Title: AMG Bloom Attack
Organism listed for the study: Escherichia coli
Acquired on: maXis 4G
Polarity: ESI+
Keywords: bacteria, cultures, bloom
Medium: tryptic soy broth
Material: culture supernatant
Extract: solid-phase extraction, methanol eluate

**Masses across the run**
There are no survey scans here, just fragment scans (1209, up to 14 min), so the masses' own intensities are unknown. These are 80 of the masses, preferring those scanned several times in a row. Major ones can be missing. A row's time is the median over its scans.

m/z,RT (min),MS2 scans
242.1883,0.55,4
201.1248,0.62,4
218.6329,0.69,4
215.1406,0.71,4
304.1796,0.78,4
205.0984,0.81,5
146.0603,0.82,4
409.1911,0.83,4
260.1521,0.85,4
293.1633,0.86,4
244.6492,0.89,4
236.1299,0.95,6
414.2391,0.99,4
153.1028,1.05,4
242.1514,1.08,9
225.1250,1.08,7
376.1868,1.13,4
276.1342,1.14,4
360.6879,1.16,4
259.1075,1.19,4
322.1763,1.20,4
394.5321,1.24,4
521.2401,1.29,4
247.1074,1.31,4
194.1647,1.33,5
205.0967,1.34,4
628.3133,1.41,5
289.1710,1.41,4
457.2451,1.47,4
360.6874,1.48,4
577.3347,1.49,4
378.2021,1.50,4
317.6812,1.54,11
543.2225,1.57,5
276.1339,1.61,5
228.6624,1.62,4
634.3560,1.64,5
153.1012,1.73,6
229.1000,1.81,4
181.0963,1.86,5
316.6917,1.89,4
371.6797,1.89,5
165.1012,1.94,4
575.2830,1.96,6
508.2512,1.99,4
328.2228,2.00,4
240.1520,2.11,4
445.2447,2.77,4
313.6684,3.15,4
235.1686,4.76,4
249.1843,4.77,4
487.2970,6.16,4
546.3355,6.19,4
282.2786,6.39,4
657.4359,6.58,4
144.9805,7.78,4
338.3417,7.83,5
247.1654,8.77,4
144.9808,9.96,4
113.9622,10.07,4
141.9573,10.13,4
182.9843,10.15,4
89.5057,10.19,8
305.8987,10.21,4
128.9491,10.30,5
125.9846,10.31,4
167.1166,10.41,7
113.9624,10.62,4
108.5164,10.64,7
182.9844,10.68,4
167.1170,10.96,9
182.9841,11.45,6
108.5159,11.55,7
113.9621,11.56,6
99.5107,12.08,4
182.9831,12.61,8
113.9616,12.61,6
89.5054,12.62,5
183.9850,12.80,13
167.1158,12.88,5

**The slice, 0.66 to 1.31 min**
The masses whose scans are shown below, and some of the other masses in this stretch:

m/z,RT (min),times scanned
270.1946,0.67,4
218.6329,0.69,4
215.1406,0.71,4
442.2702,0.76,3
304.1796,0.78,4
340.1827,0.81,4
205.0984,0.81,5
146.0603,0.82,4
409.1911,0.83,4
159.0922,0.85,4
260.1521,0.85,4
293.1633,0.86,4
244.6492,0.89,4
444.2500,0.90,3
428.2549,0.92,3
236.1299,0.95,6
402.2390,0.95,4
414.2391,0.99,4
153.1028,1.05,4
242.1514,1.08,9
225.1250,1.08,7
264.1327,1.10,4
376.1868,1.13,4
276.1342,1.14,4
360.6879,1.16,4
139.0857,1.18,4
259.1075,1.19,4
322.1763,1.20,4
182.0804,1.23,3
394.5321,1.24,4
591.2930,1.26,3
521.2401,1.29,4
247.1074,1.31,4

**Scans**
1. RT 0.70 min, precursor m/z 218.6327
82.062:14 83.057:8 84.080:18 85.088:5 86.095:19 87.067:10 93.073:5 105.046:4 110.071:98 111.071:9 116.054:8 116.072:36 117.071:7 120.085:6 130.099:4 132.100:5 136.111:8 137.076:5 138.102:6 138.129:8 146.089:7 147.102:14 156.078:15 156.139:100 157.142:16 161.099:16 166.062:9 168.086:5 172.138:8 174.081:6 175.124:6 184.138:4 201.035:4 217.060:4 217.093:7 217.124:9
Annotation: Unassigned.

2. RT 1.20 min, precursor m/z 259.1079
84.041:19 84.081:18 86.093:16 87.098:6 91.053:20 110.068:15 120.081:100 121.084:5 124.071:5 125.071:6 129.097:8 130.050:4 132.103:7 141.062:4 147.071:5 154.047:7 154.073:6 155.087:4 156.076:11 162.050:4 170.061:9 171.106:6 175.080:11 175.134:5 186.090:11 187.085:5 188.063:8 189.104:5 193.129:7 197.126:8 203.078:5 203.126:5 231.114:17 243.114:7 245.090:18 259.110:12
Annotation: Best ion formula, uncertain: C14H15N2O3+. Class: Carboxylic acids and derivatives.
Assigned peaks: 84.081 = C5H10N+; 91.053 = C7H7+; 120.081 = C8H10N+; 125.071 = C6H9N2O+; 186.090 = C12H12NO+ (C2H3NO2 lost); 187.085 = C11H11N2O+ (C3H4O2 lost); 203.078 = C11H11N2O2+ (C3H4O lost); 245.090 = C13H13N2O3+ (CH2 lost)

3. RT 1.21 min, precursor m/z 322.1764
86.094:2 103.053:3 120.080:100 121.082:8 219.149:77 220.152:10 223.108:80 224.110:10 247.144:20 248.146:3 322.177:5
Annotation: Likely Val-Phe-Gly, CC(C)C(N)C(=O)NC(Cc1ccccc1)C(=O)NCC(=O)O or a close isomer (C16H23N3O4, [M+H]+).
Assigned peaks: 120.080 = C8H10N+; 219.149 = C13H19N2O+; 223.108 = C11H15N2O3+ (C5H9NO lost); 247.144 = C14H19N2O2+ (C2H5NO2 lost); 322.177 = precursor

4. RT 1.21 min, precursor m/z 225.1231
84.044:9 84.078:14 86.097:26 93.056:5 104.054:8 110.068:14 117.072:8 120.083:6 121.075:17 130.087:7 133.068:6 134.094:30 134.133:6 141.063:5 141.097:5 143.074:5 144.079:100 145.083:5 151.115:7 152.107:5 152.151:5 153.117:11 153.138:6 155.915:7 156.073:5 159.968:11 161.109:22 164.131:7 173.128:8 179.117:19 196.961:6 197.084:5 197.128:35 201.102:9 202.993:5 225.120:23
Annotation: Best ion formula, uncertain: C11H17N2O3+.
Assigned peaks: 84.044 = C4H6NO+; 86.097 = C5H12N+; 121.075 = C7H9N2+; 130.087 = C6H12NO2+ (C5H5NO lost); 144.079 = C10H10N+; 152.107 = C9H14NO+ (C2H3NO2 lost); 153.138 = C9H17N2+ (C2O3 lost); 179.117 = C10H15N2O+ (CH2O2 lost); 197.128 = C10H17N2O2+ (CO lost); 225.120 = precursor

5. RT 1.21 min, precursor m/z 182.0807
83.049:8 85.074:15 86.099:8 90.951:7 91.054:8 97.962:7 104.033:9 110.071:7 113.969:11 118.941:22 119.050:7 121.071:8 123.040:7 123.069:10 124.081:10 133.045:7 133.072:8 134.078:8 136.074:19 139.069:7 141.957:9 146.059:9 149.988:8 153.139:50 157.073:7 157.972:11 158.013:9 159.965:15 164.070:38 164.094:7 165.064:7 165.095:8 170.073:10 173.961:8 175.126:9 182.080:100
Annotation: Best ion formula, uncertain: C9H12NO3+.

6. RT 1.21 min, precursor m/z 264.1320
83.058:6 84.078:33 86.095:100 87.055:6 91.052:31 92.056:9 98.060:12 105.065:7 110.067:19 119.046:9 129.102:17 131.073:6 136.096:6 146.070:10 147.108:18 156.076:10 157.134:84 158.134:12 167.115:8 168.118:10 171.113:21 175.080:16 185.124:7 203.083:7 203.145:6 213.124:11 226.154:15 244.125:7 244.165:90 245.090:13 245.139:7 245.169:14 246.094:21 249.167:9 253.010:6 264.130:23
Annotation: Likely formula C11H19N3O3 ([M+Na]+, ion C11H19N3NaO3+). This ion alone may not settle the call.
Assigned peaks: 83.058 = C2H8N2Na+; 86.095 = C5H12N+; 87.055 = C3H7N2O+; 98.060 = C5H8NO+; 105.065 = C3H9N2O2+; 110.067 = C3H9N3Na+; 129.102 = C6H13N2O+; 136.096 = C5H14NO3+; 157.134 = C8H17N2O+; 171.113 = C8H15N2O2+ (C3H4NNaO lost); 213.124 = C10H17N2O3+ (CH2NNa lost); 264.130 = precursor

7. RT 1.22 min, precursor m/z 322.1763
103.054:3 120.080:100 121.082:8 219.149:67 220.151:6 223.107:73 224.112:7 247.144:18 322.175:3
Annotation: Likely Val-Phe-Gly, CC(C)C(N)C(=O)NC(Cc1ccccc1)C(=O)NCC(=O)O or a close isomer (C16H23N3O4, [M+H]+).
Assigned peaks: 120.080 = C8H10N+; 219.149 = C13H19N2O+; 223.107 = C11H15N2O3+ (C5H9NO lost); 247.144 = C14H19N2O2+ (C2H5NO2 lost); 322.175 = precursor

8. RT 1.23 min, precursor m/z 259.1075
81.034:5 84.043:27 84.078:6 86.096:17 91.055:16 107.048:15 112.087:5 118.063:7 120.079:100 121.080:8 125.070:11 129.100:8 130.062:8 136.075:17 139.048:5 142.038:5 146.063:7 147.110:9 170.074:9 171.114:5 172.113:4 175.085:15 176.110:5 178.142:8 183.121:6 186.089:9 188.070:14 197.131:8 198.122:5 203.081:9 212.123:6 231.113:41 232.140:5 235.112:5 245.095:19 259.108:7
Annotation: Best ion formula, uncertain: C14H15N2O3+.
Assigned peaks: 81.034 = C5H5O+; 84.043 = C4H6NO+; 91.055 = C7H7+; 107.048 = C7H7O+; 120.079 = C8H10N+; 125.070 = C6H9N2O+; 136.075 = C8H10NO+; 139.048 = C6H7N2O2+; 172.113 = C12H14N+ (C2HNO3 lost); 175.085 = C10H11N2O+ (C4H4O2 lost); 186.089 = C12H12NO+ (C2H3NO2 lost); 188.070 = C11H10NO2+ (C3H5NO lost); 203.081 = C11H11N2O2+ (C3H4O lost); 231.113 = C13H15N2O2+ (CO lost); 259.108 = precursor

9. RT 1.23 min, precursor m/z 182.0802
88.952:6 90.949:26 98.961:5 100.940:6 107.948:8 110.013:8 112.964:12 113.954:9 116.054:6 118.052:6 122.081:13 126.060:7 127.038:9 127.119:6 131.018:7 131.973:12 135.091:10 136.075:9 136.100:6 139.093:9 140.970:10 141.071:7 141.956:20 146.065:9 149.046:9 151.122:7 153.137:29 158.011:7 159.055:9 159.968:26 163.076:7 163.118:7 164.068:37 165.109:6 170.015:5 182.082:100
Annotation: Losses from the precursor: H2O to 164.068, CH2O2 to 136.075.

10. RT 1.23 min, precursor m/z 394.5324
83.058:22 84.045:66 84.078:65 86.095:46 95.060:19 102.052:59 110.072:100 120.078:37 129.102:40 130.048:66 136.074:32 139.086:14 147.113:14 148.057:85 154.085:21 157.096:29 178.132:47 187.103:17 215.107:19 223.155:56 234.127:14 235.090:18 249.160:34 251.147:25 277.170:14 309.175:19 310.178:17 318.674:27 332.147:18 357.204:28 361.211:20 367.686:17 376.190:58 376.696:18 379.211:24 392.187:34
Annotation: By mass alone: 86.095 C5H12N+, 84.045 C4H6NO+. Often a marker: 86.095 (leucine or isoleucine immonium), 84.045 (glutamate or glutamine fragment); isomers are possible.

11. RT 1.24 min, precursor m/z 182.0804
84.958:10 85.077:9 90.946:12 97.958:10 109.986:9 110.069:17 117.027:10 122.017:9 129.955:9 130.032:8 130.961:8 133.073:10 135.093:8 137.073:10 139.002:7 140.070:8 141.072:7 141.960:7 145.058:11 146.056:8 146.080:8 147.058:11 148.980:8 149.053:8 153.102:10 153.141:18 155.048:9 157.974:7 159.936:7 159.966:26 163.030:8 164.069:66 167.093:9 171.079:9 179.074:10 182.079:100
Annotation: Losses from the precursor: H2O to 164.069, C2H2O to 140.070.

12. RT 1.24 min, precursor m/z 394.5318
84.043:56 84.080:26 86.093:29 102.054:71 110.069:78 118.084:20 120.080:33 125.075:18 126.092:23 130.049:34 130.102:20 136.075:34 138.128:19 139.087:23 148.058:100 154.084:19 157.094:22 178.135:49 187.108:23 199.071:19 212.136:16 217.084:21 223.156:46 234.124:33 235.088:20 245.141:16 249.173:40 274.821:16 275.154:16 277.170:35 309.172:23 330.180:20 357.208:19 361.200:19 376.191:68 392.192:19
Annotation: By mass alone: 139.087 C7H11N2O+, 138.128 C9H16N+, 102.054 C4H8NO2+, 84.080 C5H10N+. Often a marker: 84.080 (lysine or pipecolate immonium); isomers are possible.

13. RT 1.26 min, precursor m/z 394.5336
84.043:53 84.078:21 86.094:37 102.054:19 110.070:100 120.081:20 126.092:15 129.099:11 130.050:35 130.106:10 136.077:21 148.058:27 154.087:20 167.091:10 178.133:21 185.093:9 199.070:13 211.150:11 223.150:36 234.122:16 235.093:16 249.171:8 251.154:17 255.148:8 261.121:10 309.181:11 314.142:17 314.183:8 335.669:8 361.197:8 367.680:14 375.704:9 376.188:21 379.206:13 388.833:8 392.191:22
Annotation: By mass alone: 154.087 C8H12NO2+, 126.092 C7H12NO+, 120.081 C8H10N+, 102.054 C4H8NO2+, 86.094 C5H12N+. Often a marker: 120.081 (phenylalanine immonium), 86.094 (leucine or isoleucine immonium); isomers are possible.

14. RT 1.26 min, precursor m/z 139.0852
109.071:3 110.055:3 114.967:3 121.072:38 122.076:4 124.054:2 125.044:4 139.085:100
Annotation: The ion is C7H11N2O+. This scan alone may not settle the call.

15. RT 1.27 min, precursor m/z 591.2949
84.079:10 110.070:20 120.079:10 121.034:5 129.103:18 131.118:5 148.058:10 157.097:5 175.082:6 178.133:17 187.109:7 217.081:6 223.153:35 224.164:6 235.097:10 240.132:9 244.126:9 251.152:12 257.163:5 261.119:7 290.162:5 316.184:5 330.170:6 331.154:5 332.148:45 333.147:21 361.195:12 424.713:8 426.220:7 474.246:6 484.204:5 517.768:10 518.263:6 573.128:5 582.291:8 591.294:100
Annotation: By mass alone: 131.118 C6H15N2O+, 84.079 C5H10N+. Often a marker: 84.079 (lysine or pipecolate immonium); isomers are possible.

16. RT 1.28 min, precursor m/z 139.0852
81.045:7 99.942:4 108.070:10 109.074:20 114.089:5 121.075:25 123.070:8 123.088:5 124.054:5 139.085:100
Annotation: Likely formula C7H10N2O ([M+H]+, ion C7H11N2O+). This scan alone may not settle the call.
Candidates for C7H10N2O [M+H]+, with the chance of each: 2-(3-methylpyrazin-2-yl)ethanol, Cc1nccnc1CCO 0.27; 2-(6-methylpyrazin-2-yl)ethanol, Cc1cncc(CCO)n1 0.19; 2-(5-methylpyrazin-2-yl)ethanol, Cc1cnc(CCO)cn1 0.04; 3-(2-methyl-1H-imidazol-5-yl)prop-2-en-1-ol, Cc1ncc(C=CCO)[nH]1 0.03; not listed 0.47
Assigned peaks: 81.045 = C4H5N2+ (C3H6O lost); 109.074 = C6H9N2+ (CH2O lost); 121.075 = C7H9N2+ (H2O lost); 139.085 = precursor

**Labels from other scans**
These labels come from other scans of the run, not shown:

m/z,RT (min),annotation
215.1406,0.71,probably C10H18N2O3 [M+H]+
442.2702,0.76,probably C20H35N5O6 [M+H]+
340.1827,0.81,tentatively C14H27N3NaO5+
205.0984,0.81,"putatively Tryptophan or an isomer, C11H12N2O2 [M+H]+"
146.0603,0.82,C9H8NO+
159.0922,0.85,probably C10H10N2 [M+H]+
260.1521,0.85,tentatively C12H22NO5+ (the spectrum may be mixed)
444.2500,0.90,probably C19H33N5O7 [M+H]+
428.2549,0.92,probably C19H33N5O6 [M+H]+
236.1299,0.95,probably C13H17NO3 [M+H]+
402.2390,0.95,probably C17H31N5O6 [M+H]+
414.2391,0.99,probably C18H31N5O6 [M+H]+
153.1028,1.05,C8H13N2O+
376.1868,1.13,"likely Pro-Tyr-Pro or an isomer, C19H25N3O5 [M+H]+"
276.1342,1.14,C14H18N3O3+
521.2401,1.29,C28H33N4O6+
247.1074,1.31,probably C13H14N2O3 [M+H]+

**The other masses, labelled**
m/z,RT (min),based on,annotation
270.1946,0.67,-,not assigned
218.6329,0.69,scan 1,not assigned
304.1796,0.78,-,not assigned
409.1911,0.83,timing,probably [2M+H]+ of the molecule that gives 205.0984 (putatively Tryptophan or an isomer)
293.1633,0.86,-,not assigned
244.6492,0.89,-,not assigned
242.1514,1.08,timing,probably [M+H]+ of the molecule that gives 264.1327 (C11H19N3O3)
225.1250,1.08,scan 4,tentatively C11H17N2O3+
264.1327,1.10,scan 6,probably C11H19N3O3 [M+Na]+
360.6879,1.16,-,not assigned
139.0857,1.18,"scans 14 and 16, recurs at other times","probably C7H10N2O [M+H]+ (perhaps background, or a peak's tail)"
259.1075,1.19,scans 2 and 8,tentatively C14H15N2O3+
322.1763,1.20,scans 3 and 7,"likely Val-Phe-Gly or an isomer, C16H23N3O4 [M+H]+"
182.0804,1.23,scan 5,tentatively C9H12NO3+
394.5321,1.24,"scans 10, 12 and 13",not assigned
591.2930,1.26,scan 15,not assigned

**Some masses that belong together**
- At 0.81 min, 2 masses probably come from one molecule, putatively Tryptophan or an isomer (C11H12N2O2): 205.0984 [M+H]+ and 409.1911 [2M+H]+.
- At 1.10 min, 2 masses probably come from one molecule, C11H19N3O3: 264.1327 [M+Na]+ and 242.1514 [M+H]+.